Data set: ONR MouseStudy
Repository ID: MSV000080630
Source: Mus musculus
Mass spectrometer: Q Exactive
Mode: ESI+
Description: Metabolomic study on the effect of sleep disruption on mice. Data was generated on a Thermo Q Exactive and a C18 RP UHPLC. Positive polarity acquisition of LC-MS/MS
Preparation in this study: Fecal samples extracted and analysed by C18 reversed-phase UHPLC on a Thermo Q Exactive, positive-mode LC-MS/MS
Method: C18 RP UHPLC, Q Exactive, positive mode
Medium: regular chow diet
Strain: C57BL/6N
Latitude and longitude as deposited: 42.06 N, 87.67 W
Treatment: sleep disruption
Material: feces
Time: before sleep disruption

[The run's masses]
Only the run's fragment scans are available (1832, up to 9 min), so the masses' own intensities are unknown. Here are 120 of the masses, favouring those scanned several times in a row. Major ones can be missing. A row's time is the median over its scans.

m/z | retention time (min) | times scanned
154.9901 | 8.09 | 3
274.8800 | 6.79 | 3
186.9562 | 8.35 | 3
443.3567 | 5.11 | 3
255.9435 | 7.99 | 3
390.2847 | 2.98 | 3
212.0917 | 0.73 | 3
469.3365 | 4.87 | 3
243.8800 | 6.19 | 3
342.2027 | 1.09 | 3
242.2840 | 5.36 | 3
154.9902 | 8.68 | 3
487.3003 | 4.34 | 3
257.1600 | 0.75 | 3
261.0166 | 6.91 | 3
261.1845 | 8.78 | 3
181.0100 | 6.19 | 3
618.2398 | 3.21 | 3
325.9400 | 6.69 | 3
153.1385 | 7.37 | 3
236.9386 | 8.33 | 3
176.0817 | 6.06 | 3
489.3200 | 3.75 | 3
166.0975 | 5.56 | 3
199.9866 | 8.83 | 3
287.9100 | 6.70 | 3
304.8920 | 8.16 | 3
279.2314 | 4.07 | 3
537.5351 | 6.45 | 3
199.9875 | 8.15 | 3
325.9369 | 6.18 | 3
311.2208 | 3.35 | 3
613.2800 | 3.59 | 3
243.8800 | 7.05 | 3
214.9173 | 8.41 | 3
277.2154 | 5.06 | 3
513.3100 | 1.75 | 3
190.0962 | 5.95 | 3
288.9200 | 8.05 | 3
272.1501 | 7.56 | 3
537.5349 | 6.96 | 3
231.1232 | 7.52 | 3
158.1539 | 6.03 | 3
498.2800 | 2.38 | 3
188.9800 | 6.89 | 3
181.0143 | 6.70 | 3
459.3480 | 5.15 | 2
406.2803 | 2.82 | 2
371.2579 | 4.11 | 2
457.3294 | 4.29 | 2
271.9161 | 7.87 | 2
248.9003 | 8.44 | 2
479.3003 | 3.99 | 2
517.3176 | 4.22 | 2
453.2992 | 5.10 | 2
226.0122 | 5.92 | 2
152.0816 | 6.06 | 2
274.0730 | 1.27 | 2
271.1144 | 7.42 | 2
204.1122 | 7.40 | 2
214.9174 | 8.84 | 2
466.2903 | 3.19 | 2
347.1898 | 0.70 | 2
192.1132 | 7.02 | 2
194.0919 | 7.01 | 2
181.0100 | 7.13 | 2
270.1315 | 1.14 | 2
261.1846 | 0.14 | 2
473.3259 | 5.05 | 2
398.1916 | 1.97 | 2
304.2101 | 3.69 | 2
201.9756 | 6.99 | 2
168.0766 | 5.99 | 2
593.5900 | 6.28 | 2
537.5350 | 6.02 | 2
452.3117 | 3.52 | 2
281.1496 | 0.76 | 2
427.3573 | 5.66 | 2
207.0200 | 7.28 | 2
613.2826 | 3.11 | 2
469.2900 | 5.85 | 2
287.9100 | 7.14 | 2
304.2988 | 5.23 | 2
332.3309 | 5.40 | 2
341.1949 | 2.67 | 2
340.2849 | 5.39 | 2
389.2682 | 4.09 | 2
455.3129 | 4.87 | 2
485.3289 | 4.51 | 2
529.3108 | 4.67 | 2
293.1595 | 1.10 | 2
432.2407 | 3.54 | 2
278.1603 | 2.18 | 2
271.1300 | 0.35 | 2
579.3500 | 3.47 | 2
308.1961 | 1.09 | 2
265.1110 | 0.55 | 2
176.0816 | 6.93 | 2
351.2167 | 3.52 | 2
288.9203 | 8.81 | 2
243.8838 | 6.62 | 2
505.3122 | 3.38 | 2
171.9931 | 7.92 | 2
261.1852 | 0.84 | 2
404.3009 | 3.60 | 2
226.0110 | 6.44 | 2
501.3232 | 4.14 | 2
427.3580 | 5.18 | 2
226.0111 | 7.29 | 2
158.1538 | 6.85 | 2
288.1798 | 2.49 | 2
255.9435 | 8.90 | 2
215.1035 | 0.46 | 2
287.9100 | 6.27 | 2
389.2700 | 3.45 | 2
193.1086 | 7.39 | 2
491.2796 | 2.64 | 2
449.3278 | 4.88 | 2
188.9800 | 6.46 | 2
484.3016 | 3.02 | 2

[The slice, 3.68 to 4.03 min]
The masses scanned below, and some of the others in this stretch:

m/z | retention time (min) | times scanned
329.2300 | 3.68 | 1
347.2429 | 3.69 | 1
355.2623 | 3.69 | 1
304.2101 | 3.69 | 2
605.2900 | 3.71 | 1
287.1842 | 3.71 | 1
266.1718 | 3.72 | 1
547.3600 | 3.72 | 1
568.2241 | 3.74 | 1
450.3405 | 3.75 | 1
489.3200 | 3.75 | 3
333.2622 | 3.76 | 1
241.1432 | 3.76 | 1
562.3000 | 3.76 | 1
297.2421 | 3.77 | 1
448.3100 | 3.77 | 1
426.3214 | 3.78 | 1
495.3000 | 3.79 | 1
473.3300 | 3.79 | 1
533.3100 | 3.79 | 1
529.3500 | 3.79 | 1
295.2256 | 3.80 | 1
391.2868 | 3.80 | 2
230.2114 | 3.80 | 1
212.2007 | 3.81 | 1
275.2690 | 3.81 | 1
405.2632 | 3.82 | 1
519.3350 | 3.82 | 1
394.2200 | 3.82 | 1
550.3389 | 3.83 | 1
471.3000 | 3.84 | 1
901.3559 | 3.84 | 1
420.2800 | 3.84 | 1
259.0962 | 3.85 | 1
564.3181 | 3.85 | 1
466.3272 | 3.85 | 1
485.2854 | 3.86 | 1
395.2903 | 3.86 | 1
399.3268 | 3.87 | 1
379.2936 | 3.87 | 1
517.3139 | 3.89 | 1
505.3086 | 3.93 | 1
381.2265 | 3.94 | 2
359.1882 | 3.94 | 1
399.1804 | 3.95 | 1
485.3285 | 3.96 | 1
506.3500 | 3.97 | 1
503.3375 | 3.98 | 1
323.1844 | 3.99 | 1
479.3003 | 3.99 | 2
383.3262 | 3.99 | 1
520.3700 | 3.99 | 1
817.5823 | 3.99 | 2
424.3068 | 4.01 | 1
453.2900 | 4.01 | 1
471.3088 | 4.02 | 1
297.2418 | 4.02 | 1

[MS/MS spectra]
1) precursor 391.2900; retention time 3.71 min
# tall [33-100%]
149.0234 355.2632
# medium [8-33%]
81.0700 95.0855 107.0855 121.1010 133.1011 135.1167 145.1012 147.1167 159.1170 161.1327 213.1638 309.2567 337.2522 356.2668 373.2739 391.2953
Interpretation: Small ions: 161.1327 C12H17+, 159.1170 C12H15+, 147.1167 C11H15+, 145.1012 C11H13+, 135.1167 C10H15+, 133.1011 C10H13+, 107.0855 C8H11+, 95.0855 C7H11+, 81.0700 C6H9+.

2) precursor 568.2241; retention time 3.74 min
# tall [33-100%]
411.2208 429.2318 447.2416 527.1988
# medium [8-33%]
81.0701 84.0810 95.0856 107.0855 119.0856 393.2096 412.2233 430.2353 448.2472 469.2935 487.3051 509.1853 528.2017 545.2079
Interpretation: Small ions: 119.0856 C9H11+, 107.0855 C8H11+, 95.0856 C7H11+, 84.0810 C5H10N+, 81.0701 C6H9+.

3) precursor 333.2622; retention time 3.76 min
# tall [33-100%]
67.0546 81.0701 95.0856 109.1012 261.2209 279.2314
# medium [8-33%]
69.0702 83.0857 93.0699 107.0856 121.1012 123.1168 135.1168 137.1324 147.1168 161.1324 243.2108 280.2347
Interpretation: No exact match. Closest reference: 13,14-dihydro Prostaglandin F1-alpha, CCCCCC(O)CCC1C(O)CC(O)C1CCCCCCC(=O)O ([M+H]+ 359.2792), shifted by -26.0157 (-C2H2). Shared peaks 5, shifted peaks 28. Formula C18H36O5, [M+H]+. Suggests C2H2 fewer. The formula is firmer than the structure.
Peak assignments:
  67.0546 C5H7+
  69.0702 C5H9+
  81.0701 C6H9+
  83.0857 C6H11+
  93.0699 C7H9+
  95.0856 C7H11+
  107.0856 C8H11+
  109.1012 C8H13+
  123.1168 C9H15+
  135.1168 C10H15+
  137.1324 C10H17+
  147.1168 C11H15+
  161.1324 C12H17+
  243.2108 C18H27+
  261.2209 C18H29O+
  279.2314 C18H31O2+ (3 H2O lost)

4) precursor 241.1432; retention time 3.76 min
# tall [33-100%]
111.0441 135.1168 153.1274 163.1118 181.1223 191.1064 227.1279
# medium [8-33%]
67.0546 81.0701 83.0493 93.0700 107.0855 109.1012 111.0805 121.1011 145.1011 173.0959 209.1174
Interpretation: C13H21O4+; most likely C13H20O4 as [M+H]+. No structure assigned. (p = 0.71).
Peak assignments:
  67.0546 C5H7+
  81.0701 C6H9+
  83.0493 C5H7O+
  93.0700 C7H9+
  107.0855 C8H11+
  109.1012 C8H13+
  111.0441 C6H7O2+
  111.0805 C7H11O+
  135.1168 C10H15+
  145.1011 C11H13+
  153.1274 C10H17O+ (C3H4O3 lost)
  163.1118 C11H15O+ (C2H6O3 lost)
  173.0959 C12H13O+
  181.1223 C11H17O2+ (C2H4O2 lost)
  191.1064 C12H15O2+
  209.1174 C12H17O3+ (CH4O lost)
  227.1279 C12H19O4+ (CH2 lost)
Candidates for C13H20O4 [M+H]+, with the chance of each:
  methyl 7-(3-hydroxy-5-oxocyclopenten-1-yl)heptanoate, COC(=O)CCCCCCC1=CC(O)CC1=O: 0.09
  methyl 7-(2,5-dioxocyclopentyl)heptanoate, COC(=O)CCCCCCC1C(=O)CCC1=O: 0.09
  methyl 7-(2-methyl-5-oxo-2H-furan-4-yl)heptanoate, COC(=O)CCCCCCC1=CC(C)OC1=O: 0.04
  methyl 7-(4-hydroxy-5-oxocyclopenten-1-yl)heptanoate, COC(=O)CCCCCCC1=CCC(O)C1=O: 0.04
  other: 0.74

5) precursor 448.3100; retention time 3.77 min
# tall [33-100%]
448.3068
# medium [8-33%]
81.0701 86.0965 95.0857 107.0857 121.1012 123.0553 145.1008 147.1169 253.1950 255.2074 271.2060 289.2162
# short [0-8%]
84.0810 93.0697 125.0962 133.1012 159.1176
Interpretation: Small ions: 159.1176 C12H15+, 147.1169 C11H15+, 145.1008 C11H13+, 133.1012 C10H13+, 107.0857 C8H11+, 95.0857 C7H11+, 93.0697 C7H9+, 86.0965 C5H12N+, 84.0810 C5H10N+, 81.0701 C6H9+.

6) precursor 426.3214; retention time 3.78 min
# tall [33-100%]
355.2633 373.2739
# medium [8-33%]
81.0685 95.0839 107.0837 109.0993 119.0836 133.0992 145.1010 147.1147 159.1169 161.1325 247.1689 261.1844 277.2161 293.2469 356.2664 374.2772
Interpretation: [M+NH4]+ of C24H40O5; probably cholic acid, CC(CCC(=O)O)C1CCC2C3C(O)CC4CC(O)CCC4(C)C3CC(O)C12C or a near isomer. (p = 0.77). Likely class: Steroids and steroid derivatives. A better scan would help confirm this.
Peak assignments:
  145.1010 C11H13+
  159.1169 C12H15+
  161.1325 C12H17+
  277.2161 C18H29O2+
  293.2469 C19H33O2+
  355.2633 C24H35O2+
  373.2739 C24H37O3+ (2 H2O + NH3 lost)
Candidates for C24H40O5 [M+NH4]+, with the chance of each:
  cholic acid, CC(CCC(=O)O)C1CCC2C3C(O)CC4CC(O)CCC4(C)C3CC(O)C12C: 0.18
  3alpha,11beta,12beta-Trihydroxy-5beta-cholan-24-oic Acid, CC(CCC(=O)O)C1CCC2C3CCC4CC(O)CCC4(C)C3C(O)C(O)C12C: 0.07
  3a,4b,12a-Trihydroxy-5b-cholanoic acid, CC(CCC(=O)O)C1CCC2C3CCC4C(O)C(O)CCC4(C)C3CC(O)C12C: 0.07
  CC(CCC(=O)O)C1CCC2C3CCC4CC(O)(O)CCC4(C)C3CC(O)C12C: 0.06
  3beta,5alpha,6beta-Trihydroxycholan-24-oic Acid, CC(CCC(=O)O)C1CCC2C3CC(O)C4(O)CC(O)CCC4(C)C3CCC12C: 0.05
  other: 0.57

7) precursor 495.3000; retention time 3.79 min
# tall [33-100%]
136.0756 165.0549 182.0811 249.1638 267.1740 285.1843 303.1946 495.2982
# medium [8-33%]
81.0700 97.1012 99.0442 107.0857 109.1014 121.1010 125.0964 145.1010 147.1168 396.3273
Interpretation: Small ions: 147.1168 C11H15+, 145.1010 C11H13+, 109.1014 C8H13+, 107.0857 C8H11+, 97.1012 C7H13+, 81.0700 C6H9+.

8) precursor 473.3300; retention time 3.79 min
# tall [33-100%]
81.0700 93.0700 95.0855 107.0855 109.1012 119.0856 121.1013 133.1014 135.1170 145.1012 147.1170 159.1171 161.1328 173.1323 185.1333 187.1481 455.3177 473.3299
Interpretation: Small ions: 173.1323 C13H17+, 161.1328 C12H17+, 159.1171 C12H15+, 147.1170 C11H15+, 145.1012 C11H13+, 135.1170 C10H15+, 133.1014 C10H13+, 119.0856 C9H11+, 109.1012 C8H13+, 107.0855 C8H11+, 95.0855 C7H11+, 93.0700 C7H9+, 81.0700 C6H9+.

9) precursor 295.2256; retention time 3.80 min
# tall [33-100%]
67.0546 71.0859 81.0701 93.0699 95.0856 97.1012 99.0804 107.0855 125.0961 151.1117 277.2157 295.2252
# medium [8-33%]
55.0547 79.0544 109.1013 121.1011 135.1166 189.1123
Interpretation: Ion formula C18H31O3+; adduct and structure open. (p = 1.00).
Peak assignments:
  55.0547 C4H7+
  67.0546 C5H7+
  71.0859 C5H11+
  79.0544 C6H7+
  81.0701 C6H9+
  93.0699 C7H9+
  95.0856 C7H11+
  97.1012 C7H13+
  99.0804 C6H11O+
  107.0855 C8H11+
  109.1013 C8H13+
  125.0961 C8H13O+
  135.1166 C10H15+
  151.1117 C10H15O+
  277.2157 C18H29O2+ (H2O lost)
  295.2252 C18H31O3+ precursor

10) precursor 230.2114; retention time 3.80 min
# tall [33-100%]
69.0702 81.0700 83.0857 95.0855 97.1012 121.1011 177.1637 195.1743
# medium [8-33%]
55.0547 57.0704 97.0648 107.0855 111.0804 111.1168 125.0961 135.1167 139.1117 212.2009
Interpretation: Ion formula C13H28NO2+; adduct and structure open. (p = 0.99). Likely class: Fatty Acyls.
Peak assignments:
  55.0547 C4H7+
  57.0704 C4H9+
  69.0702 C5H9+
  81.0700 C6H9+
  83.0857 C6H11+
  95.0855 C7H11+
  97.0648 C6H9O+
  97.1012 C7H13+
  107.0855 C8H11+
  111.0804 C7H11O+
  111.1168 C8H15+
  125.0961 C8H13O+
  135.1167 C10H15+
  177.1637 C13H21+ (2 H2O + NH3 lost)
  195.1743 C13H23O+ (H2O + NH3 lost)
  212.2009 C13H26NO+ (H2O lost)

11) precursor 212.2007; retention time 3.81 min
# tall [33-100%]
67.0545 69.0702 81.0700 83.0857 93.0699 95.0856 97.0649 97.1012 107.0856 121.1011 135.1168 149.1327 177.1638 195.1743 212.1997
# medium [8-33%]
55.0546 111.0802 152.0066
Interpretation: Ion formula C13H26NO+; adduct and structure open. (p = 1.00).
Peak assignments:
  55.0546 C4H7+
  67.0545 C5H7+
  69.0702 C5H9+
  81.0700 C6H9+
  83.0857 C6H11+
  93.0699 C7H9+
  95.0856 C7H11+
  97.0649 C6H9O+
  97.1012 C7H13+
  107.0856 C8H11+
  111.0802 C7H11O+
  135.1168 C10H15+
  149.1327 C11H17+
  177.1638 C13H21+ (H2O + NH3 lost)
  195.1743 C13H23O+ (NH3 lost)
  212.1997 C13H26NO+ precursor

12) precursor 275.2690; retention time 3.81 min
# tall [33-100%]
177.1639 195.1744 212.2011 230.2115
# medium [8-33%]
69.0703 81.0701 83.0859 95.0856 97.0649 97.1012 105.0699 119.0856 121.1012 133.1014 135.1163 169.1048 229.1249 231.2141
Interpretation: Losses from the precursor: C2H7N to 230.2115. Small ions: 97.1012 C7H13+, 69.0703 C5H9+. Formula candidates: C15H35N2O2+ 0.08.

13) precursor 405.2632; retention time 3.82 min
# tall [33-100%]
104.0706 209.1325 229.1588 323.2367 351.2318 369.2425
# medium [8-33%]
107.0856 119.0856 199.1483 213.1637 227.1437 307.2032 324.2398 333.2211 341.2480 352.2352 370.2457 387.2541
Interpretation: C24H37O5+; most likely C24H36O5 as [M+H]+. No structure assigned. (p = 0.92).
Peak assignments:
  107.0856 C8H11+
  119.0856 C9H11+
  199.1483 C15H19+
  209.1325 C16H17+
  213.1637 C16H21+
  227.1437 C16H19O+
  229.1588 C16H21O+
  323.2367 C23H31O+
  333.2211 C24H29O+
  341.2480 C23H33O2+ (CH2O2 + H2O lost)
  351.2318 C24H31O2+ (3 H2O lost)
  369.2425 C24H33O3+ (2 H2O lost)
  387.2541 C24H35O4+ (H2O lost)
Candidates for C24H36O5 [M+H]+, with the chance of each:
  7beta-hydroxy-3,12-dioxo-5beta-cholan-24-oate, CC(CCC(=O)O)C1CCC2C3C(O)CC4CC(=O)CCC4(C)C3CC(=O)C12C: 0.10
  other: 0.90

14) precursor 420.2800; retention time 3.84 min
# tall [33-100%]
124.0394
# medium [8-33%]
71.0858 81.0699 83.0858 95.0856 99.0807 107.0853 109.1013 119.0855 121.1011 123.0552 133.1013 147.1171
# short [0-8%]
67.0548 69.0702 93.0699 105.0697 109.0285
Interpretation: Small ions: 147.1171 C11H15+, 133.1013 C10H13+, 119.0855 C9H11+, 109.1013 C8H13+, 107.0853 C8H11+, 105.0697 C8H9+, 95.0856 C7H11+, 93.0699 C7H9+, 83.0858 C6H11+, 81.0699 C6H9+, 71.0858 C5H11+, 69.0702 C5H9+, 67.0548 C5H7+.

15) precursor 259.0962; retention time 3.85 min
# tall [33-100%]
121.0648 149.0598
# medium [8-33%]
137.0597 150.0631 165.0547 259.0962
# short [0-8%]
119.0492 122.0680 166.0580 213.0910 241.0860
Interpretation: O-Desmethylangolensin, CC(C(=O)c1ccc(O)cc1O)c1ccc(O)cc1; C15H14O4, [M+H]+. No standard was run. (p = 0.97). Likely class: Stilbenes.
Peak assignments:
  119.0492 C8H7O+
  121.0648 C8H9O+ (piece *C(C)c1ccc(O)cc1)
  137.0597 C8H9O2+
  149.0598 C9H9O2+ (piece *C(=O)C(C)c1ccc(O)cc1)
  165.0547 C9H9O3+ (piece *C(C)C(=O)c1ccc(O)cc1O)
  213.0910 C14H13O2+ (CH2O2 lost)
  259.0962 C15H15O4+ precursor
Candidates for C15H14O4 [M+H]+, with the chance of each:
  O-Desmethylangolensin, CC(C(=O)c1ccc(O)cc1O)c1ccc(O)cc1: 0.97
  other: 0.03

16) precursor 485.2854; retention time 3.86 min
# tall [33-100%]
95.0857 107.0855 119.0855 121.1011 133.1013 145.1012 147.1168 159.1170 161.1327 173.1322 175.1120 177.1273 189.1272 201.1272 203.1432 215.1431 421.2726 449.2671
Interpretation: C29H41O6+; most likely C29H40O6 as [M+H]+. No structure assigned. A better scan would help confirm this. (p = 0.81).
Peak assignments:
  95.0857 C7H11+
  107.0855 C8H11+
  119.0855 C9H11+
  133.1013 C10H13+
  145.1012 C11H13+
  147.1168 C11H15+
  159.1170 C12H15+
  161.1327 C12H17+
  173.1322 C13H17+
  175.1120 C12H15O+
  177.1273 C12H17O+
  189.1272 C13H17O+
  201.1272 C14H17O+
  203.1432 C14H19O+
  215.1431 C15H19O+
  421.2726 C28H37O3+ (CH2O2 + H2O lost)
  449.2671 C29H37O4+ (2 H2O lost)

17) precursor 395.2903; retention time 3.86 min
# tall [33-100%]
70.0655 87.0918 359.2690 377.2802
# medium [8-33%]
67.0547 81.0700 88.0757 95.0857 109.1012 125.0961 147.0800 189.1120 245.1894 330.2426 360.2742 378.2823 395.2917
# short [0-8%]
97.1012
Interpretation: C22H39N2O4+; most likely C22H38N2O4 as [M+H]+. No structure assigned. (p = 0.82).
Peak assignments:
  67.0547 C5H7+
  70.0655 C4H8N+
  81.0700 C6H9+
  87.0918 C4H11N2+
  88.0757 C4H10NO+
  95.0857 C7H11+
  97.1012 C7H13+
  109.1012 C8H13+
  125.0961 C8H13O+
  147.0800 C10H11O+
  189.1120 C9H17O4+
  245.1894 C17H25O+
  330.2426 C21H32NO2+
  359.2690 C22H35N2O2+ (2 H2O lost)
  377.2802 C22H37N2O3+ (H2O lost)
  395.2917 C22H39N2O4+ precursor

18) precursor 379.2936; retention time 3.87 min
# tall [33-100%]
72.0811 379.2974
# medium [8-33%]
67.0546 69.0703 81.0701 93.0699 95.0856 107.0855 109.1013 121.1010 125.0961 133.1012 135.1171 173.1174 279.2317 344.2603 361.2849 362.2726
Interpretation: Best ion formula, uncertain: C22H39N2O3+. (p = 0.76).
Peak assignments:
  67.0546 C5H7+
  69.0703 C5H9+
  72.0811 C4H10N+
  81.0701 C6H9+
  93.0699 C7H9+
  95.0856 C7H11+
  107.0855 C8H11+
  109.1013 C8H13+
  125.0961 C8H13O+
  133.1012 C10H13+
  135.1171 C10H15+
  173.1174 C9H17O3+
  279.2317 C18H31O2+
  344.2603 C22H34NO2+ (H2O + NH3 lost)
  361.2849 C22H37N2O2+ (H2O lost)
  379.2974 C22H39N2O3+ precursor

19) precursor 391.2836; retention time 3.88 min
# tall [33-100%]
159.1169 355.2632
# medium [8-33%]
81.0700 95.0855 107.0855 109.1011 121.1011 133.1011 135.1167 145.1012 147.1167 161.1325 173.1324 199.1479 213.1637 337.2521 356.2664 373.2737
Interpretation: C24H39O4+; most likely C24H40O5 as [M+H-H2O]+. No structure assigned. (p = 0.94). Likely class: Steroids and steroid derivatives.
Peak assignments:
  81.0700 C6H9+
  95.0855 C7H11+
  107.0855 C8H11+
  109.1011 C8H13+
  133.1011 C10H13+
  135.1167 C10H15+
  145.1012 C11H13+
  147.1167 C11H15+
  159.1169 C12H15+
  161.1325 C12H17+
  173.1324 C13H17+
  199.1479 C15H19+
  213.1637 C16H21+
  337.2521 C24H33O+ (3 H2O lost)
  355.2632 C24H35O2+ (2 H2O lost)
  373.2737 C24H37O3+ (H2O lost)
Candidates, with the chance of each:
  3alpha,12alpha-Dihydroxy-5beta-chol-8-en-24-oic Acid, CC(CCC(=O)O)C1CCC2C3=C(CC(O)C21C)C1(C)CCC(O)CC1CC3 as [M+H]+: 0.16
  cholic acid, CC(CCC(=O)O)C1CCC2C3C(O)CC4CC(O)CCC4(C)C3CC(O)C12C as [M+H-H2O]+: 0.10
  avicholic acid, CC(CCC(=O)O)C1C(O)CC2C3C(O)CC4CC(O)CCC4(C)C3CCC21C as [M+H-H2O]+: 0.03
  other: 0.71

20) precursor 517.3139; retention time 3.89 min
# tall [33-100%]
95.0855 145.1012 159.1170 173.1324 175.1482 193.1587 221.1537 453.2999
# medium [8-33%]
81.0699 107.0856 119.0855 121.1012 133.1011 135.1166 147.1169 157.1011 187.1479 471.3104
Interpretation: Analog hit: ilexgeninA | CC1CCC2(C(=O)O)CCC3(C)C(=CCC4C5(C)CCC(O)C(C)(C(=O)O)C5CCC43C)C2C1(C)O | [M+H]+ | delta +13.9793 | +O -H2. 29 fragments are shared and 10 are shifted. That gives C30H44O7 ([M+H]+). Likely change: CH2 oxidized to a carbonyl. The scaffold is a hypothesis.
Peak assignments:
  81.0699 C6H9+
  95.0855 C7H11+
  107.0856 C8H11+
  119.0855 C9H11+
  133.1011 C10H13+
  135.1166 C10H15+
  145.1012 C11H13+
  147.1169 C11H15+
  157.1011 C12H13+
  159.1170 C12H15+
  173.1324 C13H17+
  175.1482 C13H19+
  187.1479 C14H19+
  193.1587 C13H21O+
  221.1537 C14H21O2+
  453.2999 C29H41O4+ (CH2O2 + H2O lost)

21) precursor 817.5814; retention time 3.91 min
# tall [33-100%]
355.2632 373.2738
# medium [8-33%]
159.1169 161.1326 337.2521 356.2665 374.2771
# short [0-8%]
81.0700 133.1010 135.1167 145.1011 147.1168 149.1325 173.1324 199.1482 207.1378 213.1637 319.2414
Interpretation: Ion formula C48H81O10+; adduct and structure open. (p = 1.00). Likely class: Steroids and steroid derivatives.
Peak assignments:
  81.0700 C6H9+
  133.1010 C10H13+
  135.1167 C10H15+
  145.1011 C11H13+
  147.1168 C11H15+
  149.1325 C11H17+
  159.1169 C12H15+
  161.1326 C12H17+
  173.1324 C13H17+
  199.1482 C15H19+
  207.1378 C13H19O2+
  213.1637 C16H21+
  319.2414 C24H31+
  337.2521 C24H33O+
  355.2632 C24H35O2+
  373.2738 C24H37O3+

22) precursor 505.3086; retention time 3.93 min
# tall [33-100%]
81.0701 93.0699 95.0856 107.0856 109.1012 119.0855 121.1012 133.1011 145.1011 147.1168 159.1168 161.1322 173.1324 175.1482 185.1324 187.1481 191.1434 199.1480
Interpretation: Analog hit: Asiatic Acid | CC1CCC2(C(=O)O)CCC3(C)C(=CCC4C5(C)CC(O)C(O)C(C)(CO)C5CCC43C)C2C1C | [M+H-H2O]+ | delta +33.9610 | +Cl -H. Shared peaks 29, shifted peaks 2. That gives C30H46ClO4+. The link is tentative.
Peak assignments:
  81.0701 C6H9+
  93.0699 C7H9+
  95.0856 C7H11+
  107.0856 C8H11+
  109.1012 C8H13+
  119.0855 C9H11+
  133.1011 C10H13+
  145.1011 C11H13+
  147.1168 C11H15+
  159.1168 C12H15+
  161.1322 C12H17+
  173.1324 C13H17+
  175.1482 C13H19+
  187.1481 C14H19+
  191.1434 C13H19O+
  199.1480 C15H19+

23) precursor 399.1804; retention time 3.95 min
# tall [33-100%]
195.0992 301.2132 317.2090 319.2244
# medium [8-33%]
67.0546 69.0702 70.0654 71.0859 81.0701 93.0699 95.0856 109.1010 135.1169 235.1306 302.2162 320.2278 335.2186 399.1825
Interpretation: Losses from the precursor: SO3 to 319.2244. Small ions: 135.1169 C10H15+, 109.1010 C8H13+, 95.0856 C7H11+, 93.0699 C7H9+, 81.0701 C6H9+, 71.0859 C5H11+, 70.0654 C4H8N+, 69.0702 C5H9+, 67.0546 C5H7+.

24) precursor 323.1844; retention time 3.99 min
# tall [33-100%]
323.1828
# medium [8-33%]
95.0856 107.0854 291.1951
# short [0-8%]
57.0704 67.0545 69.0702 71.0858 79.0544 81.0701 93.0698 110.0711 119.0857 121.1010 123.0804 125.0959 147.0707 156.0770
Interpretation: Small ions: 119.0857 C9H11+, 107.0854 C8H11+, 95.0856 C7H11+, 93.0698 C7H9+, 81.0701 C6H9+, 79.0544 C6H7+, 71.0858 C5H11+, 69.0702 C5H9+, 67.0545 C5H7+, 57.0704 C4H9+.

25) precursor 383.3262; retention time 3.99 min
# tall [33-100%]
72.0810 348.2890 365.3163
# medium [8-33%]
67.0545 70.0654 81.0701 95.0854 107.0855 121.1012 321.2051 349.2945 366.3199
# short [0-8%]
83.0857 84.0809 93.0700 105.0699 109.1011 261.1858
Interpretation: C22H43N2O3+; most likely C22H42N2O3 as [M+H]+. No structure assigned. (p = 0.96).
Peak assignments:
  67.0545 C5H7+
  70.0654 C4H8N+
  72.0810 C4H10N+
  81.0701 C6H9+
  83.0857 C6H11+
  84.0809 C5H10N+
  93.0700 C7H9+
  95.0854 C7H11+
  105.0699 C8H9+
  107.0855 C8H11+
  109.1011 C8H13+
  348.2890 C22H38NO2+ (H2O + NH3 lost)
  365.3163 C22H41N2O2+ (H2O lost)

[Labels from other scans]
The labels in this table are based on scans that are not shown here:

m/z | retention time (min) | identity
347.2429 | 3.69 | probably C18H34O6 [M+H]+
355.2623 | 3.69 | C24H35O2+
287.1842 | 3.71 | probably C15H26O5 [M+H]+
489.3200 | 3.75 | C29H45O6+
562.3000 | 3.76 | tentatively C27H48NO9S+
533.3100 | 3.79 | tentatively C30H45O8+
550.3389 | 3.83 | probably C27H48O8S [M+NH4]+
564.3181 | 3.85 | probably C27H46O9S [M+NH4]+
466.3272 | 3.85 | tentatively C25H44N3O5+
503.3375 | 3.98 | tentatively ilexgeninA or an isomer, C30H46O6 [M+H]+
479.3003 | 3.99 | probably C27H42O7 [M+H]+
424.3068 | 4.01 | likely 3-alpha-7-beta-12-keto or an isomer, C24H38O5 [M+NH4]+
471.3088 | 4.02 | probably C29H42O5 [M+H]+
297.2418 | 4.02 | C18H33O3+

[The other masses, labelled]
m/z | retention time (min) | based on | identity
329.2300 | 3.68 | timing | probably [M+H-H2O]+ of the molecule that gives 347.2429 (C18H34O6)
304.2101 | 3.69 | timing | probably [M+NH4]+ of the molecule that gives 287.1842 (C15H26O5)
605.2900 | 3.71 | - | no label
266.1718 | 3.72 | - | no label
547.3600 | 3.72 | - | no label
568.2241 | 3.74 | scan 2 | no label
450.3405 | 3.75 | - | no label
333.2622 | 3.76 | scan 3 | probably C18H36O5 [M+H]+
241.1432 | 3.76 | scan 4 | probably C13H20O4 [M+H]+
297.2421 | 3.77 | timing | probably [M+H-2H2O]+ of the molecule that gives 333.2622 (C18H36O5)
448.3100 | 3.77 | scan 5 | no label
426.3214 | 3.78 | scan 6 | likely cholic acid or an isomer, C24H40O5 [M+NH4]+
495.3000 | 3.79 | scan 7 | no label
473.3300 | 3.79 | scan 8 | no label
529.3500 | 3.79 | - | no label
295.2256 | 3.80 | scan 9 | C18H31O3+
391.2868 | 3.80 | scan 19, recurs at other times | probably C24H40O5 [M+H-H2O]+ (perhaps background, or a peak's tail)
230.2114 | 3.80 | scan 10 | C13H28NO2+
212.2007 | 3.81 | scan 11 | C13H26NO+
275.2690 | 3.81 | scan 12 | no label
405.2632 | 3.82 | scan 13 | probably C24H36O5 [M+H]+
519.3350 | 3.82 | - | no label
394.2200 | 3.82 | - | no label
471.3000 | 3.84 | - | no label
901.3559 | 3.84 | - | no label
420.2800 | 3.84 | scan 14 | no label
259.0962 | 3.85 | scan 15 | O-Desmethylangolensin, C15H14O4 [M+H]+
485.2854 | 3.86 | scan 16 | probably C29H40O6 [M+H]+
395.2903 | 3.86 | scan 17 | probably C22H38N2O4 [M+H]+
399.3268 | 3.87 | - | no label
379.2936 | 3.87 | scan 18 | tentatively C22H39N2O3+
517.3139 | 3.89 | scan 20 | probably C30H44O7 [M+H]+
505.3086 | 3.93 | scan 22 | C30H46ClO4+
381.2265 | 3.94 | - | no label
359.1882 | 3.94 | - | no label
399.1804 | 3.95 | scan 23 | no label
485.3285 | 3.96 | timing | probably [M+H-H2O]+ of the molecule that gives 503.3375 (tentatively ilexgeninA or an isomer)
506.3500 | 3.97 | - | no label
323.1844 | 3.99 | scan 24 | no label
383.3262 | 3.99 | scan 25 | probably C22H42N2O3 [M+H]+
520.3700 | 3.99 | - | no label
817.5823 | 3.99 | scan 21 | C48H81O10+
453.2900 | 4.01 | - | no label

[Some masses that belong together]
- At 3.69 min, 2 masses probably come from one molecule, C18H34O6: 347.2429 [M+H]+ and 329.2300 [M+H-H2O]+.
- At 3.71 min, 2 masses probably come from one molecule, C15H26O5: 287.1842 [M+H]+ and 304.2101 [M+NH4]+.
- At 3.76 min, 2 masses probably come from one molecule, C18H36O5: 333.2622 [M+H]+ and 297.2421 [M+H-2H2O]+.
- At 3.98 min, 2 masses probably come from one molecule, tentatively ilexgeninA or an isomer (C30H46O6): 503.3375 [M+H]+ and 485.3285 [M+H-H2O]+.